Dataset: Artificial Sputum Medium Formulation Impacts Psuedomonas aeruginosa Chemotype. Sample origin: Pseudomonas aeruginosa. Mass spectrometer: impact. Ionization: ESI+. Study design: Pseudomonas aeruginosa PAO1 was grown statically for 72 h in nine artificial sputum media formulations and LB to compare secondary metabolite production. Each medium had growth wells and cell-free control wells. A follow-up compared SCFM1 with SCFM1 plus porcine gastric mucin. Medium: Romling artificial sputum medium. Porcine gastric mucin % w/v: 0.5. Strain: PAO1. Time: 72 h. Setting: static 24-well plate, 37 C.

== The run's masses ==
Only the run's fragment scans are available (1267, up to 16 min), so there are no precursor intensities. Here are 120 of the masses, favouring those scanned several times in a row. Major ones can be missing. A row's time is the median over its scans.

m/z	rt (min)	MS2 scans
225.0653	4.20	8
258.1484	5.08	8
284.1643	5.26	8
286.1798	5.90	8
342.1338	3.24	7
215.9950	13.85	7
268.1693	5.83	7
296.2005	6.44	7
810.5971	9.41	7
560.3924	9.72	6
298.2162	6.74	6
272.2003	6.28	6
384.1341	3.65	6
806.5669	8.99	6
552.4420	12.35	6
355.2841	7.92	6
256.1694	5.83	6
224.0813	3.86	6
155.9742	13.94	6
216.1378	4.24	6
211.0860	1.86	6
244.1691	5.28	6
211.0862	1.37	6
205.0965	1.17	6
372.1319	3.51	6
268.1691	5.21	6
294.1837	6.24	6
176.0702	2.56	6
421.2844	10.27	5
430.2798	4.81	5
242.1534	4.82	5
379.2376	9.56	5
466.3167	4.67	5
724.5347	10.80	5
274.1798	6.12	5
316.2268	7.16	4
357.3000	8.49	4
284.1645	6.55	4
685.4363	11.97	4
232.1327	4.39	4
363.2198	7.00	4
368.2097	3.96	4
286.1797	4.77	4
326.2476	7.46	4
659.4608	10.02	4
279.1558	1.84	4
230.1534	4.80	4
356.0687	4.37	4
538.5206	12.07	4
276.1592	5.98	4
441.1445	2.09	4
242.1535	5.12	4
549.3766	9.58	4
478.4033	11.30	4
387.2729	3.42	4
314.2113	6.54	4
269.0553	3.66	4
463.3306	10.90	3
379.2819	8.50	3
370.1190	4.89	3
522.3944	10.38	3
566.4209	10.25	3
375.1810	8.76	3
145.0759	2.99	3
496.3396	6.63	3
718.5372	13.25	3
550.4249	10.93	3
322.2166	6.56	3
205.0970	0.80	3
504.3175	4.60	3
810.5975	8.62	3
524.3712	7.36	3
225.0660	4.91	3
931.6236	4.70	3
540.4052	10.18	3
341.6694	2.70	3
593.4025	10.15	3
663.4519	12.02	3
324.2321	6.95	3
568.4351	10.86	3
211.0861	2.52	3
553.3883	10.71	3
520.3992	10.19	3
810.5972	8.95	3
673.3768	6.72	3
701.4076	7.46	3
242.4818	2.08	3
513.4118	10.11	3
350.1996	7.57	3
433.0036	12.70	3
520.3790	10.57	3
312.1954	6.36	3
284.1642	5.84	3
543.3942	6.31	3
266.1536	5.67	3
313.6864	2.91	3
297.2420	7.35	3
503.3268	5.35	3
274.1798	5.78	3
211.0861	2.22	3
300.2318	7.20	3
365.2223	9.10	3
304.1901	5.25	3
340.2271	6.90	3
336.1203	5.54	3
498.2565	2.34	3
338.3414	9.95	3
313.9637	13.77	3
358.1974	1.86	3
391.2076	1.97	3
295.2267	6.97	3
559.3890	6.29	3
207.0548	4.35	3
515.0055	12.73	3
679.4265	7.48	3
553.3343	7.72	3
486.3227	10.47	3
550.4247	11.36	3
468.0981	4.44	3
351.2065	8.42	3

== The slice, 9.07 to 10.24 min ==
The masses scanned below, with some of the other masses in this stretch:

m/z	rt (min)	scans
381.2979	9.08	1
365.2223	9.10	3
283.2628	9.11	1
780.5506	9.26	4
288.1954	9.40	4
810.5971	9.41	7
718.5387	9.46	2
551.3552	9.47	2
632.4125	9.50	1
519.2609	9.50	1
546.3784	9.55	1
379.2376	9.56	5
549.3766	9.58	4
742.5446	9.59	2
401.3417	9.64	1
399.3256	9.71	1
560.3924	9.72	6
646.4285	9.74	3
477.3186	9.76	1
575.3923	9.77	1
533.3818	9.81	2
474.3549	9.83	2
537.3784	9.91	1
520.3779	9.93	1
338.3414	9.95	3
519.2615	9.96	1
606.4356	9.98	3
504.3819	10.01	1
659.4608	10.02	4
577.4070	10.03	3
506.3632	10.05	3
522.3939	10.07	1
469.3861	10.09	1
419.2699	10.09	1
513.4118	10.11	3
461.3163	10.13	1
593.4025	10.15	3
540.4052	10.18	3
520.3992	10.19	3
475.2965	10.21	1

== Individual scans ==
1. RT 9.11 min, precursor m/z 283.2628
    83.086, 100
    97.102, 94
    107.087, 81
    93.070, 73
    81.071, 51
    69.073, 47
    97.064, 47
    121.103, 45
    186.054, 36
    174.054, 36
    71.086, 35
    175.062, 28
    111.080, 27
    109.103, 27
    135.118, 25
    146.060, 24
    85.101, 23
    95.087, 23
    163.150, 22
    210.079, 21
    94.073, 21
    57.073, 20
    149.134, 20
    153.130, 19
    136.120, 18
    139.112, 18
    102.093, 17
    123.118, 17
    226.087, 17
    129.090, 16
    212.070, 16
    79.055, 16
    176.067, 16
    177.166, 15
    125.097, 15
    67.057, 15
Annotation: Composition C18H35O2+; not identified further. This scan alone may not settle the call.

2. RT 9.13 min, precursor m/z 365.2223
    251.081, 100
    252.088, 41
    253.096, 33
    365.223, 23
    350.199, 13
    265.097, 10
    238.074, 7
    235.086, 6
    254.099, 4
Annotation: [M+H]+ of C23H28N2O2; a weak lead is 1-(methylamino)-4-(octylamino)anthracene-9,10-dione, CCCCCCCCNc1ccc(NC)c2c1C(=O)c1ccccc1C2=O or something close to it.
Fragment ions:
- m/z 235.086 C15H11N2O+
- m/z 251.081 C15H11N2O2+
- m/z 265.097 C16H13N2O2+
- m/z 350.199 C22H26N2O2+•
- m/z 365.223 precursor
Chance of each structure for C23H28N2O2 [M+H]+:
- 0.35 1-(methylamino)-4-(octylamino)anthracene-9,10-dione, CCCCCCCCNc1ccc(NC)c2c1C(=O)c1ccccc1C2=O
- 0.20 1-(2-ethylhexylamino)-4-(methylamino)anthracene-9,10-dione, CCCCC(CC)CNc1ccc(NC)c2c1C(=O)c1ccccc1C2=O
- 0.45 not listed

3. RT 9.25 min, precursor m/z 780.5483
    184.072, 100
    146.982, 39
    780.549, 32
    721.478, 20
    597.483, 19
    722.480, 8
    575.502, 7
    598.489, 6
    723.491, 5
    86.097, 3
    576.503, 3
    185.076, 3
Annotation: Best ion formula, uncertain: C42H80NNaO8P+. Class: Glycerophospholipids.
Fragment ions:
- m/z 146.982 C2H5NaO4P+
- m/z 721.478 C39H71NaO8P+
- m/z 723.491 C39H73NaO8P+
- m/z 780.549 precursor

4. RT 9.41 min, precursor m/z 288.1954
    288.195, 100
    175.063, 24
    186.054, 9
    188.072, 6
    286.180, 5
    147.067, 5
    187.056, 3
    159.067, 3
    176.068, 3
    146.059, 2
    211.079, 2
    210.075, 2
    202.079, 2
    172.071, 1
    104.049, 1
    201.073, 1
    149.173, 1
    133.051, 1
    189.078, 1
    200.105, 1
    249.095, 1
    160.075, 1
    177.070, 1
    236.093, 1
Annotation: Composition C18H26NO2+; not identified further. This scan alone may not settle the call.

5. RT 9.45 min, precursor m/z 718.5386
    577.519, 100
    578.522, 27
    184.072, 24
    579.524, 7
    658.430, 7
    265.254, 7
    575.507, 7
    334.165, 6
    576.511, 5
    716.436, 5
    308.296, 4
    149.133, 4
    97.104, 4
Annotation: Composition C39H77NO8P+; not identified further. Class: Glycerophospholipids. This scan alone may not settle the call.
Fragment ions:
- m/z 149.133 C11H17+
- m/z 308.296 C20H38NO+
- m/z 334.165 C18H24NO5+
- m/z 576.511 C33H71NO4P+
- m/z 577.519 C37H69O4+

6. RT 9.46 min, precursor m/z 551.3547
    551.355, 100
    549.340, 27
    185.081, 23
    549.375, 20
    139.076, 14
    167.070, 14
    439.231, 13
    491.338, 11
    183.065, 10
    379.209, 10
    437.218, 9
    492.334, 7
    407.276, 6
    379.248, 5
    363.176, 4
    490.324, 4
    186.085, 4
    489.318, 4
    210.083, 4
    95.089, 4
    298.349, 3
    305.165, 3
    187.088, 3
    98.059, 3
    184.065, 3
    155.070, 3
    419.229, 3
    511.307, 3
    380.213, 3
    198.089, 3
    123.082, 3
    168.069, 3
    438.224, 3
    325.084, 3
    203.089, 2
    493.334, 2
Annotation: Likely formula C29H52O8 ([M+Na]+, ion C29H52NaO8+). This scan alone may not settle the call.
Fragment ions:
- m/z 139.076 C8H11O2+
- m/z 155.070 C8H11O3+
- m/z 167.070 C9H11O3+
- m/z 183.065 C9H11O4+
- m/z 185.081 C9H13O4+
- m/z 198.089 C10H14O4+•
- m/z 203.089 C7H16NaO5+
- m/z 379.209 C19H32NaO6+
- m/z 379.248 C22H35O5+
- m/z 407.276 C22H40NaO5+
- m/z 439.231 C21H36NaO8+
- m/z 489.318 C27H46NaO6+
- m/z 491.338 C29H47O6+
- m/z 551.355 precursor

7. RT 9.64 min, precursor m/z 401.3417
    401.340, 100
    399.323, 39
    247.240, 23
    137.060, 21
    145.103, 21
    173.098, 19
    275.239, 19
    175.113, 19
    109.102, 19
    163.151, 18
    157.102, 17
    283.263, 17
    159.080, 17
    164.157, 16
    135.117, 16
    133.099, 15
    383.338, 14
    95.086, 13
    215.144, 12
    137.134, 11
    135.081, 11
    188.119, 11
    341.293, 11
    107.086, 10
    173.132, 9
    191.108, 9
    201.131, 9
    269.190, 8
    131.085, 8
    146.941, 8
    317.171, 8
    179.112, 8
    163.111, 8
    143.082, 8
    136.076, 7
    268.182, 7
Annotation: Composition C27H45O2+; not identified further. This scan alone may not settle the call.

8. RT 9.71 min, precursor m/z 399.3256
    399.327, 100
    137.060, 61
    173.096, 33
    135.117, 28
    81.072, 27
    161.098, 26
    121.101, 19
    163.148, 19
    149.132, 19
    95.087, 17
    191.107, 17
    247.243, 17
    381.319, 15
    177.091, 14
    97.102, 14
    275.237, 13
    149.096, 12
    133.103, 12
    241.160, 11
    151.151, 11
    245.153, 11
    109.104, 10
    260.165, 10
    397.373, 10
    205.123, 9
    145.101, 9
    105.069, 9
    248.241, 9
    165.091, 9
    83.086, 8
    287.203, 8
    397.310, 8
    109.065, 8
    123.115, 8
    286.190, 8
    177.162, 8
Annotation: Best ion formula, uncertain: C27H43O2+. This scan alone may not settle the call.
Fragment ions:
- m/z 83.086 C6H11+
- m/z 97.102 C7H13+
- m/z 105.069 C8H9+
- m/z 109.065 C7H9O+
- m/z 121.101 C9H13+
- m/z 135.117 C10H15+
- m/z 137.060 C8H9O2+
- m/z 145.101 C11H13+
- m/z 149.096 C10H13O+
- m/z 149.132 C11H17+
- m/z 163.148 C12H19+
- m/z 165.091 C10H13O2+
- m/z 173.096 C12H13O+
- m/z 177.091 C11H13O2+
- m/z 191.107 C12H15O2+
- m/z 205.123 C13H17O2+
- m/z 245.153 C16H21O2+
- m/z 275.237 C19H31O+
- m/z 399.327 precursor
Chance of each structure for C27H42O2 [M+H]+:
- 0.16 CC(C)CCCC(C)C1CCC2C3CCC45OC4C(=O)C=CC5(C)C3CCC12C
- 0.07 CC(C)CCCC(C)C1CCC2C3CC=C4CC(=O)C(=O)CC4(C)C3CCC12C
- 0.07 CC(C)CCCC(C)C1CCC2C3CCC4=CC(=O)C(O)=CC4(C)C3CCC12C
- 0.70 not listed

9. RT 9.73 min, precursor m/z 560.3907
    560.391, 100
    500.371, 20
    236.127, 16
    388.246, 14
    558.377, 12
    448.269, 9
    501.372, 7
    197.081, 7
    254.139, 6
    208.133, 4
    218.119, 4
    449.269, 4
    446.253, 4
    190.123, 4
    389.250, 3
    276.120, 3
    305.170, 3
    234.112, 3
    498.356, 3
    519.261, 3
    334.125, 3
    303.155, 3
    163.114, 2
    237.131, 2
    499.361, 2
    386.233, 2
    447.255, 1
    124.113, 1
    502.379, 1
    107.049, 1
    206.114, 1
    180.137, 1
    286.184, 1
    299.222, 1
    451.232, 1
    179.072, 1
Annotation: Likely formula C31H55NO6 ([M+Na]+, ion C31H55NNaO6+).
Fragment ions:
- m/z 107.049 C7H7O+
- m/z 180.137 C11H18NO+
- m/z 190.123 C12H16NO+
- m/z 197.081 C10H13O4+
- m/z 206.114 C10H17NNaO2+
- m/z 208.133 C12H18NO2+
- m/z 234.112 C13H16NO3+
- m/z 236.127 C13H18NO3+
- m/z 254.139 C13H20NO4+
- m/z 276.120 C13H19NNaO4+
- m/z 299.222 C17H31O4+
- m/z 334.125 C15H21NNaO6+
- m/z 388.246 C21H35NNaO4+
- m/z 446.253 C23H37NNaO6+
- m/z 448.269 C23H39NNaO6+
- m/z 500.371 C29H51NNaO4+
- m/z 560.391 precursor

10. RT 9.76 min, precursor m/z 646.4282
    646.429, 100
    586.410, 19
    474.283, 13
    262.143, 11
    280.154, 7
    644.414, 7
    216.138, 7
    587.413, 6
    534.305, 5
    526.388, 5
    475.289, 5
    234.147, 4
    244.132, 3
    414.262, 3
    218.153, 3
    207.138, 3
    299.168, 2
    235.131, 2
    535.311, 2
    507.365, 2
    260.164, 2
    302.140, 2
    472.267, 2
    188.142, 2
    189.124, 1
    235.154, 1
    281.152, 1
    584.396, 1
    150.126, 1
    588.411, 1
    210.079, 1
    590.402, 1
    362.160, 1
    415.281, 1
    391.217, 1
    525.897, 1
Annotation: Best ion formula, uncertain: C35H61NNaO8+.
Fragment ions:
- m/z 188.142 C13H18N+
- m/z 189.124 C11H18NaO+
- m/z 207.138 C13H19O2+
- m/z 216.138 C14H18NO+
- m/z 218.153 C14H20NO+
- m/z 234.147 C12H21NNaO2+
- m/z 235.131 C12H20NaO3+
- m/z 244.132 C15H18NO2+
- m/z 260.164 C16H22NO2+
- m/z 262.143 C15H20NO3+
- m/z 280.154 C15H22NO4+
- m/z 281.152 C17H22NaO2+
- m/z 414.262 C23H37NNaO4+
- m/z 415.281 C24H40NaO4+
- m/z 472.267 C25H39NNaO6+
- m/z 474.283 C25H41NNaO6+
- m/z 507.365 C28H52NaO6+
- m/z 534.305 C27H45NNaO8+
- m/z 586.410 C35H56NO6+
- m/z 590.402 C32H57NNaO7+
- m/z 646.429 precursor

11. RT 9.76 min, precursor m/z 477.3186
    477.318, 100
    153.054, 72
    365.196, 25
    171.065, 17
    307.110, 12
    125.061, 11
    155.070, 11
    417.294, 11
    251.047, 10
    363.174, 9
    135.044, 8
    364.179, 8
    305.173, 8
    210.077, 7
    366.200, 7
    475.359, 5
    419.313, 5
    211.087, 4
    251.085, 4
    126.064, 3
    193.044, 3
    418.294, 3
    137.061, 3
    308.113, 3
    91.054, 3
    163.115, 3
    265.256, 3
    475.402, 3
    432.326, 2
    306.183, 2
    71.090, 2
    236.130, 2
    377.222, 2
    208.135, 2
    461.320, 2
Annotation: Likely formula C26H46O6 ([M+Na]+, ion C26H46NaO6+). This scan alone may not settle the call.
Fragment ions:
- m/z 135.044 C8H7O2+
- m/z 153.054 C8H9O3+
- m/z 155.070 C8H11O3+
- m/z 171.065 C8H11O4+
- m/z 305.173 C16H26NaO4+
- m/z 419.313 C24H44NaO4+
- m/z 477.318 precursor

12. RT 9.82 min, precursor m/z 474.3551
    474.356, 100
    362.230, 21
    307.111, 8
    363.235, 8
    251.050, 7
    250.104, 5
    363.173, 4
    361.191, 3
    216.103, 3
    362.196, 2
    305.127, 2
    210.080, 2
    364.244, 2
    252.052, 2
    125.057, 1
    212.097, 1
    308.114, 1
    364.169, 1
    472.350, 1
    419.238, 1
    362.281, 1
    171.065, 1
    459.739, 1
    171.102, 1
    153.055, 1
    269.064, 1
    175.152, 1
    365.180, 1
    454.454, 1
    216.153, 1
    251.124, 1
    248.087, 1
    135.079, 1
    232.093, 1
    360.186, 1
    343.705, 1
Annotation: Best ion formula, uncertain: C29H48NO4+. This scan alone may not settle the call.

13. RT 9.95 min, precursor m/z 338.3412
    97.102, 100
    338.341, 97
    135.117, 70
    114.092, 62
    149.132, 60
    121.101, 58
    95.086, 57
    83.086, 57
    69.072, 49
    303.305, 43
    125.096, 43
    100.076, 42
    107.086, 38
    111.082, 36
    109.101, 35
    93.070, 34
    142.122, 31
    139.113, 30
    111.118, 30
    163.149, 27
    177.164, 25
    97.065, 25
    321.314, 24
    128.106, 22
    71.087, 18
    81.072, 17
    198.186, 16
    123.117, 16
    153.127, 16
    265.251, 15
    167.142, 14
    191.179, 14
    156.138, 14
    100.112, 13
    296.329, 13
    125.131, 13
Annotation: A weak lead: FA 22:1 amide, C22H43NO, [M+H]+.
Fragment ions:
- m/z 83.086 C6H11+
- m/z 93.070 C7H9+
- m/z 95.086 C7H11+
- m/z 97.065 C6H9O+
- m/z 97.102 C7H13+
- m/z 100.076 C5H10NO+
- m/z 100.112 C6H14N+
- m/z 107.086 C8H11+
- m/z 109.101 C8H13+
- m/z 111.118 C8H15+
- m/z 114.092 C6H12NO+
- m/z 121.101 C9H13+
- m/z 123.117 C9H15+
- m/z 125.096 C8H13O+
- m/z 128.106 C7H14NO+
- m/z 135.117 C10H15+
- m/z 139.113 C9H15O+
- m/z 142.122 C8H16NO+
- m/z 149.132 C11H17+
- m/z 153.127 C10H17O+
- m/z 156.138 C9H18NO+
- m/z 167.142 C11H19O+
- m/z 177.164 C13H21+
- m/z 303.305 C22H39+
- m/z 321.314 C22H41O+
- m/z 338.341 precursor

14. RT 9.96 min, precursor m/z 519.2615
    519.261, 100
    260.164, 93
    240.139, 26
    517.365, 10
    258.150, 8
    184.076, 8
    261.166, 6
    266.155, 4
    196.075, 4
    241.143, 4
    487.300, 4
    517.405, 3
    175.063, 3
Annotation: Best ion formula, uncertain: C24H40N4NaO5S+. This ion alone may not settle the call.
Fragment ions:
- m/z 260.164 C16H22NO2+
- m/z 519.261 precursor

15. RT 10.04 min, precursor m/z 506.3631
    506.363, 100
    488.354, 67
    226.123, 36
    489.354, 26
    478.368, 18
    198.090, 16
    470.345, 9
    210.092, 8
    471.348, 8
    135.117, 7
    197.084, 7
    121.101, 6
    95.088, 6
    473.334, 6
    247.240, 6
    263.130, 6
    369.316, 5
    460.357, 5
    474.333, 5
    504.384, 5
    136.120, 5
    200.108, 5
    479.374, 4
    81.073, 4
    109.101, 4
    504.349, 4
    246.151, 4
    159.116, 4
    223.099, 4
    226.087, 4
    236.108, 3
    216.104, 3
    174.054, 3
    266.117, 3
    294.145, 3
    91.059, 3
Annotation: Mass differences fit H2O to 488.354, CO to 478.368. Low-mass fragments fit 159.116 C12H15+, 135.117 C10H15+, 121.101 C9H13+, 109.101 C8H13+. No confident formula. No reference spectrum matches.

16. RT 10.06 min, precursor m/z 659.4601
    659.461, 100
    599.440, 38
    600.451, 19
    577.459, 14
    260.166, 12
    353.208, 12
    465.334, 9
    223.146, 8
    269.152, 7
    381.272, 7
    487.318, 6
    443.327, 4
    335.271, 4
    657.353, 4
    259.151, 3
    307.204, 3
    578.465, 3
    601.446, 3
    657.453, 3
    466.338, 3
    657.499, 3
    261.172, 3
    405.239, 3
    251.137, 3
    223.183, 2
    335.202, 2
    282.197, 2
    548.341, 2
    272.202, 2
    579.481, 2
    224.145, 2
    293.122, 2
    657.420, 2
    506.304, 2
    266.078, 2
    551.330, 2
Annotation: Likely formula C36H64N2O7 ([M+Na]+, ion C36H64N2NaO7+). This scan alone may not settle the call.
Fragment ions:
- m/z 251.137 C11H20N2NaO3+
- m/z 259.151 C11H24NaO5+
- m/z 269.152 C16H22NaO2+
- m/z 307.204 C20H28NaO+
- m/z 335.202 C23H27O2+
- m/z 381.272 C19H38N2NaO4+
- m/z 405.239 C22H33N2O5+
- m/z 443.327 C27H43N2O3+
- m/z 577.459 C34H61N2O5+
- m/z 599.440 C34H60N2NaO5+
- m/z 600.451 C36H60N2O5+•
- m/z 659.461 precursor

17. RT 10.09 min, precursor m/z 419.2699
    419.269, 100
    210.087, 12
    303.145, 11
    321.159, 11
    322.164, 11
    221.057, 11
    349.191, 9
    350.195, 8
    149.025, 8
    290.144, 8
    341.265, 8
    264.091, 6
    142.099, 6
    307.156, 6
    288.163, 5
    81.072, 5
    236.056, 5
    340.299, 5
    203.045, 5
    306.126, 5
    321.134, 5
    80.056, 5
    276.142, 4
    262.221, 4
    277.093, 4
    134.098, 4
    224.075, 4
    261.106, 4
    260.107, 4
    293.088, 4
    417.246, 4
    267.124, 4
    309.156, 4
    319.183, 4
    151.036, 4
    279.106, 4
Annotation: Best ion formula, uncertain: C27H35N2O2+. This scan alone may not settle the call.

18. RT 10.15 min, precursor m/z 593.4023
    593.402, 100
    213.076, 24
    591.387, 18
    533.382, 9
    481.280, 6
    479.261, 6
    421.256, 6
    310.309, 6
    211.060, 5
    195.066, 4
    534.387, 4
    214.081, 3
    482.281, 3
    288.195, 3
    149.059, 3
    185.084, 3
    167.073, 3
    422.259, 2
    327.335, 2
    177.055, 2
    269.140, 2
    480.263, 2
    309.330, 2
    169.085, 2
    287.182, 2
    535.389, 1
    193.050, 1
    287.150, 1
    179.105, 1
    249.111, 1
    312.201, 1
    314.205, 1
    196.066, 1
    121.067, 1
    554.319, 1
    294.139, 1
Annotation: Tentatively tris(2-ethylhexyl) 2-acetyloxypropane-1,2,3-tricarboxylate, CCCCC(CC)COC(=O)CC(CC(=O)OCC(CC)CCCC)(OC(C)=O)C(=O)OCC(CC)CCCC (C32H58O8, [M+Na]+). Class: Carboxylic acids and derivatives.
Fragment ions:
- m/z 149.059 C9H9O2+
- m/z 169.085 C9H13O3+
- m/z 177.055 C10H9O3+
- m/z 179.105 C9H16NaO2+
- m/z 193.050 C10H9O4+
- m/z 195.066 C10H11O4+
- m/z 211.060 C10H11O5+
- m/z 213.076 C10H13O5+
- m/z 287.182 C13H28NaO5+
- m/z 421.256 C22H38NaO6+
- m/z 479.261 C24H40NaO8+
- m/z 533.382 C30H54NaO6+
- m/z 593.402 precursor
Chance of each structure for C32H58O8 [M+Na]+:
- 0.55 tris(2-ethylhexyl) 2-acetyloxypropane-1,2,3-tricarboxylate, CCCCC(CC)COC(=O)CC(CC(=O)OCC(CC)CCCC)(OC(C)=O)C(=O)OCC(CC)CCCC
- 0.06 CC(=O)OC(CC(=O)OCCCCCC(C)C)(CC(=O)OCCCCCC(C)C)C(=O)OCCCCCC(C)C
- 0.39 not listed

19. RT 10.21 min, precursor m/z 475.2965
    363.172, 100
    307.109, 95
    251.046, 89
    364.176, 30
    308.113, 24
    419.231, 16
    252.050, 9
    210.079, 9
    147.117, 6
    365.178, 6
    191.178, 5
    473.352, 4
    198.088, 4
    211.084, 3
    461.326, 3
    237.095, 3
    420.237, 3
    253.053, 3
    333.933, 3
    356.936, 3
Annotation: Likely formula C28H43O4P ([M+H]+, ion C28H44O4P+).
Fragment ions:
- m/z 147.117 C11H15+
- m/z 251.046 C12H12O4P+
- m/z 307.109 C16H20O4P+
- m/z 363.172 C20H28O4P+

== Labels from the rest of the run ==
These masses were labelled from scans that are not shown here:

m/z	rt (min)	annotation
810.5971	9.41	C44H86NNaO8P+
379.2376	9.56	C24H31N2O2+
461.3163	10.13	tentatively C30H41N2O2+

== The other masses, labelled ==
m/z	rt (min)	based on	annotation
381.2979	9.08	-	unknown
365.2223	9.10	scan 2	tentatively 1-(methylamino)-4-(octylamino)anthracene-9,10-dione or an isomer, C23H28N2O2 [M+H]+, usually a lab contaminant
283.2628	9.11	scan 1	probably C18H35O2+
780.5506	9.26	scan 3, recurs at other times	tentatively C42H80NNaO8P+ (perhaps background, or a peak's tail)
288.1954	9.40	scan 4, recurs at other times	probably C18H26NO2+ (perhaps background, or a peak's tail)
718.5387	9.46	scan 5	probably C39H77NO8P+
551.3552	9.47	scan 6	probably C29H52O8 [M+Na]+
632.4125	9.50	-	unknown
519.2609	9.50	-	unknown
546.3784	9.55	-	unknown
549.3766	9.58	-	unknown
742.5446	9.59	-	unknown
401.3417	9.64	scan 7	probably C27H45O2+
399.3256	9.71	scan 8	tentatively C27H43O2+
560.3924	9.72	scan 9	probably C31H55NO6 [M+Na]+
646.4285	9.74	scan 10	tentatively C35H61NNaO8+
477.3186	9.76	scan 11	probably C26H46O6 [M+Na]+
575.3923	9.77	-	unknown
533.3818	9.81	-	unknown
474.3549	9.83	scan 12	tentatively C29H48NO4+
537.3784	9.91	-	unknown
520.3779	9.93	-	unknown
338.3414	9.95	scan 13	tentatively FA 22:1 amide, C22H43NO [M+H]+, usually a lab contaminant
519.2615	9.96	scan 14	tentatively C24H40N4NaO5S+
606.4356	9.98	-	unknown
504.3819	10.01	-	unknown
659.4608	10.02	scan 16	probably C36H64N2O7 [M+Na]+
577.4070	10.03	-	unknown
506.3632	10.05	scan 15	unknown
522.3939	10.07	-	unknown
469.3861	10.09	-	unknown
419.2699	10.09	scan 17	tentatively C27H35N2O2+
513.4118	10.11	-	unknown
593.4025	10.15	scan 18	tentatively tris(2-ethylhexyl) 2-acetyloxypropane-1,2,3-tricarboxylate, C32H58O8 [M+Na]+, usually a lab contaminant
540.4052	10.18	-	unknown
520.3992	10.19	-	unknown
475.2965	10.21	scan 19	probably C28H43O4P [M+H]+